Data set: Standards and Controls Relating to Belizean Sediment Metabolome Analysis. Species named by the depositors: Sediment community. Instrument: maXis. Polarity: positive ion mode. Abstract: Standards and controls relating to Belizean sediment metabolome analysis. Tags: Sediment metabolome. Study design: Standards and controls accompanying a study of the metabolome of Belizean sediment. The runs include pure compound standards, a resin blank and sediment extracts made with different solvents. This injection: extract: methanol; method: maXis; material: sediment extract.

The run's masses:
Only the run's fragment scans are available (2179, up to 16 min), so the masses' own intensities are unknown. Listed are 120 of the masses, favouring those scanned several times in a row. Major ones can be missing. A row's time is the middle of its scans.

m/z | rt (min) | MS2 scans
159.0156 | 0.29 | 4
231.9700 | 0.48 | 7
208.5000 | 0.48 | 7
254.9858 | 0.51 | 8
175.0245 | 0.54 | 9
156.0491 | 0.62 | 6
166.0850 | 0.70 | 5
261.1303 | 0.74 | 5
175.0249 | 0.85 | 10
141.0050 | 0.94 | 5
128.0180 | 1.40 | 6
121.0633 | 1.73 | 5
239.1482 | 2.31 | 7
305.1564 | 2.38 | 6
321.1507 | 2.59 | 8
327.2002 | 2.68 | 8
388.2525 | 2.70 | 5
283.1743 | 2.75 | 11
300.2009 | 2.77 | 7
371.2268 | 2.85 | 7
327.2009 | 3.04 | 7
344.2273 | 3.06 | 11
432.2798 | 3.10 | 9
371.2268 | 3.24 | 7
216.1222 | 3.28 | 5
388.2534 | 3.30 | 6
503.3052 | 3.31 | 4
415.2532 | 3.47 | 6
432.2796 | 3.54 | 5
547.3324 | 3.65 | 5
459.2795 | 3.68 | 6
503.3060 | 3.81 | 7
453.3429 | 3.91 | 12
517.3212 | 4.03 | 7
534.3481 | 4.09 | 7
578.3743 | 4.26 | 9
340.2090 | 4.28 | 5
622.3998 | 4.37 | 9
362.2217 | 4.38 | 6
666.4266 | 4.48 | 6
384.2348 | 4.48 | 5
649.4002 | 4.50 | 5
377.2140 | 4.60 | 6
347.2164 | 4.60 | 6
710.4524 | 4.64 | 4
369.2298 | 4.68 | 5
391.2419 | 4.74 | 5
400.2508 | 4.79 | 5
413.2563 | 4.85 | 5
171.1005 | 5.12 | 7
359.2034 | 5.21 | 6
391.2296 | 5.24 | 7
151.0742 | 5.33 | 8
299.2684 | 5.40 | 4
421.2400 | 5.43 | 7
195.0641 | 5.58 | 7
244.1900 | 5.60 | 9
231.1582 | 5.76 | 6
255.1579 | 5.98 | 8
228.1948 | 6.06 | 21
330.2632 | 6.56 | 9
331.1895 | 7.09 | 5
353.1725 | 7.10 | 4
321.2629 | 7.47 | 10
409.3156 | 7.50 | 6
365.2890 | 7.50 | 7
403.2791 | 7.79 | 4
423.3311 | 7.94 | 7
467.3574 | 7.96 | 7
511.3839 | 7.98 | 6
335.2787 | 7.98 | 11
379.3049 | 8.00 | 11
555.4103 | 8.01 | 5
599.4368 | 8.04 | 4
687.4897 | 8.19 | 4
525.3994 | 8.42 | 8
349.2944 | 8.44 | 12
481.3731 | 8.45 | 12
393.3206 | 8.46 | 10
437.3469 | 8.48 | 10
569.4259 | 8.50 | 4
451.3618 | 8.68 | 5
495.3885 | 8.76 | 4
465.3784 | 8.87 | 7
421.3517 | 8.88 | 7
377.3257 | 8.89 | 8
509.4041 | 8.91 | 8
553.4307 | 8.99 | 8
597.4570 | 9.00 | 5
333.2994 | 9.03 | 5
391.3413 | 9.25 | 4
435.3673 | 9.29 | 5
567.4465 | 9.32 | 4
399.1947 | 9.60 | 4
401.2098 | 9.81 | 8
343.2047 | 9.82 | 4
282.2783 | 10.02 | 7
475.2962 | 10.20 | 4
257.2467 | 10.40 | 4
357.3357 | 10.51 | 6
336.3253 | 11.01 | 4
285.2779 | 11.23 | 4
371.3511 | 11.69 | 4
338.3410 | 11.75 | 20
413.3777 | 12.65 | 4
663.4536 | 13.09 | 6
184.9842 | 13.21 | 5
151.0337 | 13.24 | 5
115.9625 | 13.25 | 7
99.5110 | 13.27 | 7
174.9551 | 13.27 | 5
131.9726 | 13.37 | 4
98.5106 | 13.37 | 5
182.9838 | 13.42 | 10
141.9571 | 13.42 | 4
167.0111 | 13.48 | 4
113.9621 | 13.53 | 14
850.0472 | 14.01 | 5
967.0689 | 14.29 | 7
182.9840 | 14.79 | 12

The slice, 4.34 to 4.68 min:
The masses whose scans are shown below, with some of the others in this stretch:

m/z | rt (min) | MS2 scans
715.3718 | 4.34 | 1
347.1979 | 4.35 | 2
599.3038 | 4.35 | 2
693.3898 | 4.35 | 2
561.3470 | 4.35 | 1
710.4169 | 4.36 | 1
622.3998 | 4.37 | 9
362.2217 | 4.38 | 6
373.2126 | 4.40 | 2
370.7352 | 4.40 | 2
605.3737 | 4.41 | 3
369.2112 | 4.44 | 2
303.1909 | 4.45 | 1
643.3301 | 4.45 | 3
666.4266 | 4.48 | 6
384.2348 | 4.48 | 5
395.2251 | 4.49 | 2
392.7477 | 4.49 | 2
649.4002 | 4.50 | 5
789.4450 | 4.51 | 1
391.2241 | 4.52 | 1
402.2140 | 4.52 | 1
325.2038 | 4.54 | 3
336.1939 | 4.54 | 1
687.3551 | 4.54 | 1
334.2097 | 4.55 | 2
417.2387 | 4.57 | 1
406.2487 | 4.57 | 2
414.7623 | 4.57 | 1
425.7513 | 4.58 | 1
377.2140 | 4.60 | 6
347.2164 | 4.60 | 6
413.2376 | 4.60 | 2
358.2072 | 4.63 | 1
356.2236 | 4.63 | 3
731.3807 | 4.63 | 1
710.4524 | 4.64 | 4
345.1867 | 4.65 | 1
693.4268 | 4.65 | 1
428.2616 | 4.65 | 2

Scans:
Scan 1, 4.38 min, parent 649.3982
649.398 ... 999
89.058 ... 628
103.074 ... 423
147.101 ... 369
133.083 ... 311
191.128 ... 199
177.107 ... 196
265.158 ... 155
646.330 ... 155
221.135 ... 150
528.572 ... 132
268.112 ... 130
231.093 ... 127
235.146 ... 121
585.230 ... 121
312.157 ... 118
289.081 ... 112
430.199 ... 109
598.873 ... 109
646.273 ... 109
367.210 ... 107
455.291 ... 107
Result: C29H61O15+; most likely C29H60O15 as [M+H]+. No structure assigned.

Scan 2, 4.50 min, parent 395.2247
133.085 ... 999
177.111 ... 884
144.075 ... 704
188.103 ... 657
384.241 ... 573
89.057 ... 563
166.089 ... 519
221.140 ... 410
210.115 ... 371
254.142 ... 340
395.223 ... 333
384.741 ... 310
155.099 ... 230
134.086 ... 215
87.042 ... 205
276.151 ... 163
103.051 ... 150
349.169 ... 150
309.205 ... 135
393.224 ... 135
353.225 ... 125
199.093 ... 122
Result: Tentative composition C14H31N6O7+. This ion alone may not settle the call.
Peak formulas, by exact mass: 133.085 C6H13O3+; 144.075 C5H10N3O2+; 188.103 C7H14N3O3+; 199.093 C6H11N6O2+; 349.169 C13H25N4O7+ (loss of CH6N2); 395.223 precursor

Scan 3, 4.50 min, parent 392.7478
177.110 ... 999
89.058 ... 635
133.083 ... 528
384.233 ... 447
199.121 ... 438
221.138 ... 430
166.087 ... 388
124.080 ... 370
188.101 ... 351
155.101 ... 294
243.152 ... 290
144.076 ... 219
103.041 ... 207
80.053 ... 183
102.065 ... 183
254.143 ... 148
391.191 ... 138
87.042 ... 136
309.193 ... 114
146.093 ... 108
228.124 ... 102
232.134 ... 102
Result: Low-mass fragments fit 144.076 C5H10N3O2+, 102.065 C3H8N3O+.

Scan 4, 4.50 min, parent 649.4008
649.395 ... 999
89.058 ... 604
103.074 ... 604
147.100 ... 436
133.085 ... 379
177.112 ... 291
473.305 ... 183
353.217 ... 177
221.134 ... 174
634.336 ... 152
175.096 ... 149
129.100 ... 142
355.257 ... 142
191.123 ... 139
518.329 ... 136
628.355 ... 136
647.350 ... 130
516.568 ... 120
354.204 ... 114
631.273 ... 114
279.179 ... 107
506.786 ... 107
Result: Tentative composition C29H61O15+. A better scan would help confirm this.

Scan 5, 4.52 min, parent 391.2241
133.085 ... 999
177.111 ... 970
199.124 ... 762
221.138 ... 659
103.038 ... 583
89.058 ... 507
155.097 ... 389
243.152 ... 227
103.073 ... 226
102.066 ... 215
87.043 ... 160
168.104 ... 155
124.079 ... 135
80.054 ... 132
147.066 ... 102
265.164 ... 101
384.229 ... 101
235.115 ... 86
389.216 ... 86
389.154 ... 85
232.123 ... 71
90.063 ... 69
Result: Reads as magnesium adduct ion (MgC14H36N2O7Na+).

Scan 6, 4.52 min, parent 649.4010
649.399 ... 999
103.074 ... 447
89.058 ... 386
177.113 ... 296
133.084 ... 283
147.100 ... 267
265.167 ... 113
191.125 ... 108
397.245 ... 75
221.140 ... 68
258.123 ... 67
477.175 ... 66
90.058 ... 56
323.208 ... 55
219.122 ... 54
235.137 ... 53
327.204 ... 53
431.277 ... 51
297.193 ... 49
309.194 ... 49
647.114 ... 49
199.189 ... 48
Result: Tentative composition C29H61O15+. A better scan would help confirm this.
Structure candidates for C29H60O15 [M+H]+, most likely first: COCCOCCOCCOCCOCCOCCOCCOCCOCCOCCOCCOCCOCCOCCO 30%; none of these 70%
Peak formulas, by exact mass: 89.058 C4H9O2+; 103.074 C5H11O2+; 133.084 C6H13O3+; 147.100 C7H15O3+; 219.122 C10H19O5+; 258.123 C16H18O3+•; 649.399 precursor

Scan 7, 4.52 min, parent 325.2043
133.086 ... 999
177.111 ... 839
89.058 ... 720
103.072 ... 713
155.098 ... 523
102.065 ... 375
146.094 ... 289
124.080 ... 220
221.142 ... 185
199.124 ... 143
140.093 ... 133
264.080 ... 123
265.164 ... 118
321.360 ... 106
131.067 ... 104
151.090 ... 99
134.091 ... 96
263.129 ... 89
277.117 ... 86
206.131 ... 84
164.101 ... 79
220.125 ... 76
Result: Low-mass fragments fit 133.086 C6H13O3+, 102.065 C3H8N3O+. Commonly read as 133.086 (polyethylene glycol unit), though other structures fit.

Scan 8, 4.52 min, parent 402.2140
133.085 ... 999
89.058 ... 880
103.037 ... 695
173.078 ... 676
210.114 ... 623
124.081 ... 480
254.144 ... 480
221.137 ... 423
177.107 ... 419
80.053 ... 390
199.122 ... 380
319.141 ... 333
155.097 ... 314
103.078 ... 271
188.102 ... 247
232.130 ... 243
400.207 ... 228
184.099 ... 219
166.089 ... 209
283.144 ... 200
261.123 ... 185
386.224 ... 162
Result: Low-mass fragments fit 133.085 C6H13O3+. Commonly read as 133.085 (polyethylene glycol unit), though other structures fit.

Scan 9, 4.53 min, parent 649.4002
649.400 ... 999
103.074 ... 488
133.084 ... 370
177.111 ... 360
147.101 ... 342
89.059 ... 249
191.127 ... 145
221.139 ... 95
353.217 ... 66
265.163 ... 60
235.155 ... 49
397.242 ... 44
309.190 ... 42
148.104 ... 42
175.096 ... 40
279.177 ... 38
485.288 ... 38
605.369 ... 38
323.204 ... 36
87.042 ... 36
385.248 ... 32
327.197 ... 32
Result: Low-mass fragments fit 147.101 C7H15O3+, 89.059 C4H9O2+. Commonly read as 89.059 (polyethylene glycol unit), though other structures fit.

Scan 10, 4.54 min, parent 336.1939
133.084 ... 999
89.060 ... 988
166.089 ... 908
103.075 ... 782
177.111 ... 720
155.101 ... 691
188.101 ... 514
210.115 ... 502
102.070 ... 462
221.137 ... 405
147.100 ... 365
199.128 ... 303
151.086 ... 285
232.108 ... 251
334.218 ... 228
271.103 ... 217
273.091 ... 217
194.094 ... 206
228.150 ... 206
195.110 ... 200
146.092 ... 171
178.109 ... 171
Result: Low-mass fragments fit 103.075 C5H11O2+, 89.060 C4H9O2+. Commonly read as 89.060 (polyethylene glycol unit), though other structures fit.

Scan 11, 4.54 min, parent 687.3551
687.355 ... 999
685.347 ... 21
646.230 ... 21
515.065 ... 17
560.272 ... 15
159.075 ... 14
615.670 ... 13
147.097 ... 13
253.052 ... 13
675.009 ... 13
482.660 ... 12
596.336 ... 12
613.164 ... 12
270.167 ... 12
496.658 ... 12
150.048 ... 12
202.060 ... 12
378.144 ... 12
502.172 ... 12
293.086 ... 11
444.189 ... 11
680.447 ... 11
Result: Elutes with scan 1, and together they fit one molecule, C29H60O15, as [M+H]+ there and [M+K]+ here. The ion is then C29H60KO15+.

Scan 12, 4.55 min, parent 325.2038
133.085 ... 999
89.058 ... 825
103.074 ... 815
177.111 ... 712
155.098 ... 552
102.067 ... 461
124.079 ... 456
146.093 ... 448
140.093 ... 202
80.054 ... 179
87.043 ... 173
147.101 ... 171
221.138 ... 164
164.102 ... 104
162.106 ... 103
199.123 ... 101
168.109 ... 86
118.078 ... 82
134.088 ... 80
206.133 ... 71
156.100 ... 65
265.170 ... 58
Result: Low-mass fragments fit 147.101 C7H15O3+, 133.085 C6H13O3+, 103.074 C5H11O2+, 89.058 C4H9O2+, 87.043 C4H7O2+. Commonly read as 133.085 (polyethylene glycol unit), 89.058 (polyethylene glycol unit), though other structures fit. Ranked ion formulas (unconfirmed): C15H33O5S+ 0.20.

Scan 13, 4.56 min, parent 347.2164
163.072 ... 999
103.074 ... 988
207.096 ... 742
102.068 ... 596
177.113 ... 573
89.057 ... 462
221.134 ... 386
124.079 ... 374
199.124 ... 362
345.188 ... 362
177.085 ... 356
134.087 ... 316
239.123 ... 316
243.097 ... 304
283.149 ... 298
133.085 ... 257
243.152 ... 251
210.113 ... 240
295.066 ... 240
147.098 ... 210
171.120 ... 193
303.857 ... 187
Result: Low-mass fragments fit 133.085 C6H13O3+. Commonly read as 133.085 (polyethylene glycol unit), though other structures fit.

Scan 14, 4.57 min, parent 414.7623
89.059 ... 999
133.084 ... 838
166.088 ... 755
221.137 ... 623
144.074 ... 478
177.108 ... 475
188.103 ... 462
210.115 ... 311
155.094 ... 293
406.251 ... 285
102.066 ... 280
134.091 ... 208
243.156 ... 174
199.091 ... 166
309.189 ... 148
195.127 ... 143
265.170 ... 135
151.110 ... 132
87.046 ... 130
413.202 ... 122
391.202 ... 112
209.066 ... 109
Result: Low-mass fragments fit 102.066 C3H8N3O+, 89.059 C4H9O2+. Commonly read as 89.059 (polyethylene glycol unit), though other structures fit.

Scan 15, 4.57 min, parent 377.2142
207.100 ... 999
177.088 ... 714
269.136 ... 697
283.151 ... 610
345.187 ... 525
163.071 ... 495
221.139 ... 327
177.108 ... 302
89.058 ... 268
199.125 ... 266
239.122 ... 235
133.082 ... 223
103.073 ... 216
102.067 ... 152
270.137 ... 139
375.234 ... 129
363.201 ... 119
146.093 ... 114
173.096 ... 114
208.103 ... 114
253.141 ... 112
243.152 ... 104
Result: Likely COCN(CO)c1nc(N(COC)COC)nc(N(COC)COC)n1 (C14H28N6O6, [M+H]+). Class: Organonitrogen compounds.
Structure candidates for C14H28N6O6 [M+H]+, most likely first: COCN(CO)c1nc(N(COC)COC)nc(N(COC)COC)n1 72%; COCN(COC)c1nc(N(COC)COC)nc(N(COC)OC)n1 5%; none of these 23%
Peak formulas, by exact mass: 177.088 C9H11N3O+•; 221.139 C11H17N4O+; 239.122 C8H19N2O6+; 253.141 C12H19N3O3+•; 269.136 C12H19N3O4+•; 283.151 C13H21N3O4+•; 345.187 C13H25N6O5+ (loss of CH4O)

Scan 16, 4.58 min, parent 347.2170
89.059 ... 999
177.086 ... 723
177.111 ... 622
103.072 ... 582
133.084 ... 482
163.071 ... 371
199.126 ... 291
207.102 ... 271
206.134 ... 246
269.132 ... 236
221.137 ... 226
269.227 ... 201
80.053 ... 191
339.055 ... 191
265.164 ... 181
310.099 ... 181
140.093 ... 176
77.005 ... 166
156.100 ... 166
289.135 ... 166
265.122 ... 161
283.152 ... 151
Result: Low-mass fragments fit 89.059 C4H9O2+. Commonly read as 89.059 (polyethylene glycol unit), though other structures fit.

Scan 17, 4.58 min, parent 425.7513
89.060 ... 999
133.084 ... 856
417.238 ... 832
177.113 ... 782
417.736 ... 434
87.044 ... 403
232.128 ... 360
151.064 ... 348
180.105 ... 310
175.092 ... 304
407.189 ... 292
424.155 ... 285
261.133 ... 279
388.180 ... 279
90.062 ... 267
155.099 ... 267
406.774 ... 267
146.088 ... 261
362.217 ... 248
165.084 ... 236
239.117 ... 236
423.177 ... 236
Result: Low-mass fragments fit 89.060 C4H9O2+, 87.044 C4H7O2+. Commonly read as 89.060 (polyethylene glycol unit), though other structures fit.

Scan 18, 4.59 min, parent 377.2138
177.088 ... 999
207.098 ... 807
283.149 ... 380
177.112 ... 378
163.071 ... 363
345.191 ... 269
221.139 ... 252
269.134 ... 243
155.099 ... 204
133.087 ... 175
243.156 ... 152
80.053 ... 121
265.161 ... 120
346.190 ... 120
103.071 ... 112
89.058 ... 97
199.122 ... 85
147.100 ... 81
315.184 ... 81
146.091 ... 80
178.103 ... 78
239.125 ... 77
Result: Likely COCN(CO)c1nc(N(COC)COC)nc(N(COC)COC)n1 (C14H28N6O6, [M+H]+).
Structure candidates for C14H28N6O6 [M+H]+, most likely first: COCN(CO)c1nc(N(COC)COC)nc(N(COC)COC)n1 81%; none of these 19%
Peak formulas, by exact mass: 146.091 C5H12N3O2+; 147.100 C7H15O3+; 163.071 C6H7N6+; 177.088 C7H9N6+; 177.112 C9H13N4+; 207.098 C8H11N6O+; 221.139 C11H17N4O+; 265.161 C8H21N6O4+; 269.134 C12H19N3O4+•; 283.149 C11H19N6O3+

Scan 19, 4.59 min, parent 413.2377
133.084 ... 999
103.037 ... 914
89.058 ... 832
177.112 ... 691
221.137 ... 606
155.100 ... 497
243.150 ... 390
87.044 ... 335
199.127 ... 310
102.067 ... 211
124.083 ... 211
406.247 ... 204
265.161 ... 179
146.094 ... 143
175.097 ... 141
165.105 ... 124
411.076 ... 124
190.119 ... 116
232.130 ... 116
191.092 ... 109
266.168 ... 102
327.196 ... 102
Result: C18H37O10+; most likely C18H36O10 as [M+H]+. No structure assigned. Much of the strong signal is not assigned to this ion.

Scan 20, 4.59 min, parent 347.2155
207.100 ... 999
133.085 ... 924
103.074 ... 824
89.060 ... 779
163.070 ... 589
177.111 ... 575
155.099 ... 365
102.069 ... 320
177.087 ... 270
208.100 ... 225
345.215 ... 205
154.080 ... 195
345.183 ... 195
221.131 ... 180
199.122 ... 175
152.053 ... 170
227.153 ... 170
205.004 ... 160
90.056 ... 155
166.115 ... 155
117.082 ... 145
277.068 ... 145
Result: Low-mass fragments fit 133.085 C6H13O3+. Commonly read as 133.085 (polyethylene glycol unit), though other structures fit.

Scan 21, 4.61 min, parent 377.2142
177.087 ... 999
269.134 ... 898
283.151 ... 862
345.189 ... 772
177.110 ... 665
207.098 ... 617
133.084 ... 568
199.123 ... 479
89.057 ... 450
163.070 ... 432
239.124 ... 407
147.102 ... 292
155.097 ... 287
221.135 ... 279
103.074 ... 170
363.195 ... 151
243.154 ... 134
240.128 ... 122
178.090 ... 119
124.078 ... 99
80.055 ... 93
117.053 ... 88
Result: Likely COCN(CO)c1nc(N(COC)COC)nc(N(COC)COC)n1 (C14H28N6O6, [M+H]+). Class: Organonitrogen compounds.
Structure candidates for C14H28N6O6 [M+H]+, most likely first: COCN(CO)c1nc(N(COC)COC)nc(N(COC)COC)n1 73%; COCN(COC)c1nc(N(COC)COC)nc(N(COC)OC)n1 5%; none of these 22%
Peak formulas, by exact mass: 103.074 C5H11O2+; 117.053 C5H9O3+; 163.070 C5H11N2O4+; 177.087 C7H9N6+; 177.110 C8H17O4+; 207.098 C8H11N6O+; 221.135 C6H17N6O3+; 239.124 C11H17N3O3+•; 243.154 C9H19N6O2+; 283.151 C13H21N3O4+•; 363.195 C13H27N6O6+ (loss of CH2)

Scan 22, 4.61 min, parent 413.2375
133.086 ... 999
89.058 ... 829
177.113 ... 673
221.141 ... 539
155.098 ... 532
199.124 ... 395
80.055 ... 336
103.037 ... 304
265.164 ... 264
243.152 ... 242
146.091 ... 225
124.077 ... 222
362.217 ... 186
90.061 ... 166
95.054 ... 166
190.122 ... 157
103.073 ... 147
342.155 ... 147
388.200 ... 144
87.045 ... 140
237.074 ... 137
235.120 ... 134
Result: Reads as magnesium adduct ion (MgC15H39N3O6S+).

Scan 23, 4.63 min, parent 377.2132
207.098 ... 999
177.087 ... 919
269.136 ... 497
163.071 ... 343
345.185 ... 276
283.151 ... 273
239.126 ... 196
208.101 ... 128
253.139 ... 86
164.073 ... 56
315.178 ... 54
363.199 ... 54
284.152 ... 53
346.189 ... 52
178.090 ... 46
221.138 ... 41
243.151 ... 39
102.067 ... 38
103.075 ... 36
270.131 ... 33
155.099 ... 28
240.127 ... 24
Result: C14H28N6O6, [M+H]+: COCN(CO)c1nc(N(COC)COC)nc(N(COC)COC)n1 or an isomer (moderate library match).
Peak formulas, by exact mass: 177.087 C7H9N6+; 207.098 C8H11N6O+; 269.136 C12H19N3O4+•; 283.151 C13H21N3O4+•

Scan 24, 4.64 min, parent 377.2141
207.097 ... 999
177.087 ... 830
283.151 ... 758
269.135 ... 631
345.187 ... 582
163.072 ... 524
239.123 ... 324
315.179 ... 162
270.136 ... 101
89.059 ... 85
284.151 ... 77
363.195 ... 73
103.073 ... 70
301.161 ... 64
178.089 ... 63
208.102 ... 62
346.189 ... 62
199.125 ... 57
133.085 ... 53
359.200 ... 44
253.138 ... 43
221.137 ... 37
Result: [M+H]+ of C14H28N6O6; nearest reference COCN(CO)c1nc(N(COC)COC)nc(N(COC)COC)n1, or a close isomer.
Peak formulas, by exact mass: 163.072 C6H7N6+; 207.097 C8H11N6O+; 239.123 C8H19N2O6+; 253.138 C9H21N2O6+; 269.135 C12H19N3O4+•; 283.151 C13H21N3O4+•

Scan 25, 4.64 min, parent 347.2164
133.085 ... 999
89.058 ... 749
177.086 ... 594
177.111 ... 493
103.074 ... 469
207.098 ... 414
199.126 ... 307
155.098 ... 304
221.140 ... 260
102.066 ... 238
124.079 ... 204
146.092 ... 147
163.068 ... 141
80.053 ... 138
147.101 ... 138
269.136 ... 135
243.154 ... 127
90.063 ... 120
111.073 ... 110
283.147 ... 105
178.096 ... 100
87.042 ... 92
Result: Low-mass fragments fit 147.101 C7H15O3+, 146.092 C5H12N3O2+, 133.085 C6H13O3+. Commonly read as 133.085 (polyethylene glycol unit), though other structures fit.

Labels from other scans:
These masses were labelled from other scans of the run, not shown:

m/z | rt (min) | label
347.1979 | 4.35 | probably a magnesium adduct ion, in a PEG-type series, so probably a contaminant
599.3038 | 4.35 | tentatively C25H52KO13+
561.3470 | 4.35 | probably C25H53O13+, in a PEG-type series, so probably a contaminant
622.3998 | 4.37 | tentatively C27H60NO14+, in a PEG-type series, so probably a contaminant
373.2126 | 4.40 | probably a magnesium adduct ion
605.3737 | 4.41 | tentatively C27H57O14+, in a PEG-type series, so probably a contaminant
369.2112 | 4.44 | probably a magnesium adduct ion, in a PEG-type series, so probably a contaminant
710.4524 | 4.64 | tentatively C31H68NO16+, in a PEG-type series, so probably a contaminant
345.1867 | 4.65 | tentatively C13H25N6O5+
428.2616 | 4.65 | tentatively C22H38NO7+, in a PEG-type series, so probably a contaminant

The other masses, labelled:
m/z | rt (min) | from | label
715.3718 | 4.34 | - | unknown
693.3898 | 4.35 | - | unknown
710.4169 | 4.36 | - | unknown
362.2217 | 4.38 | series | probably a PEG-type polymer or detergent, one of a series 44.026 Da apart in neutral mass
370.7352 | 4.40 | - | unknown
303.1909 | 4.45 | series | probably a PEG-type polymer or detergent, one of a series 44.026 Da apart in neutral mass
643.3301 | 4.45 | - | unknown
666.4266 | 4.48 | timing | probably [M+NH4]+ of the molecule that gives 649.4002 (C29H60O15), in a PEG-type series, so probably a contaminant
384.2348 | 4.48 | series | probably a PEG-type polymer or detergent, one of a series 44.026 Da apart in neutral mass
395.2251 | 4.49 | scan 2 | tentatively C14H31N6O7+
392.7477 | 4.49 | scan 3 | unknown
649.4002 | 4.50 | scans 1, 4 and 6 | probably C29H60O15 [M+H]+, in a PEG-type series, so probably a contaminant
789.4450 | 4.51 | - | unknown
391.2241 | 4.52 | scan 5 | probably a magnesium adduct ion, in a PEG-type series, so probably a contaminant
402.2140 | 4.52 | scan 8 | unknown
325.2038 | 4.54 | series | probably a PEG-type polymer or detergent, one of a series 44.026 Da apart in neutral mass
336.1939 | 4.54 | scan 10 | unknown
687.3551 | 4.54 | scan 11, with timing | probably [M+K]+ of the molecule that gives 649.4002 (C29H60O15), in a PEG-type series, so probably a contaminant
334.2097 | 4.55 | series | probably a PEG-type polymer or detergent, one of a series 44.026 Da apart in neutral mass
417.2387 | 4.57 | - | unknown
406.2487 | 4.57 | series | probably a PEG-type polymer or detergent, one of a series 44.026 Da apart in neutral mass
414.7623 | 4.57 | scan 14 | unknown
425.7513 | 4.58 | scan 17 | unknown
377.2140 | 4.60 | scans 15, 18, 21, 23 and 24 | likely COCN(CO)c1nc(N(COC)COC)nc(N(COC)COC)n1, C14H28N6O6 [M+H]+, usually a lab contaminant
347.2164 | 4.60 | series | probably a PEG-type polymer or detergent, one of a series 44.026 Da apart in neutral mass
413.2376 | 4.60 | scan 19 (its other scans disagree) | probably C18H36O10 [M+H]+ (the spectrum may be mixed), in a PEG-type series, so probably a contaminant
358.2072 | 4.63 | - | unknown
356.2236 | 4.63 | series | probably a PEG-type polymer or detergent, one of a series 44.026 Da apart in neutral mass
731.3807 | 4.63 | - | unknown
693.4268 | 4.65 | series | probably a PEG-type polymer or detergent, one of a series 44.026 Da apart in neutral mass

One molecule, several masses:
- At 4.50 min, 3 masses probably come from one molecule, C29H60O15, in a PEG-type series, so probably a contaminant: 649.4002 [M+H]+, 666.4266 [M+NH4]+ and 687.3551 [M+K]+.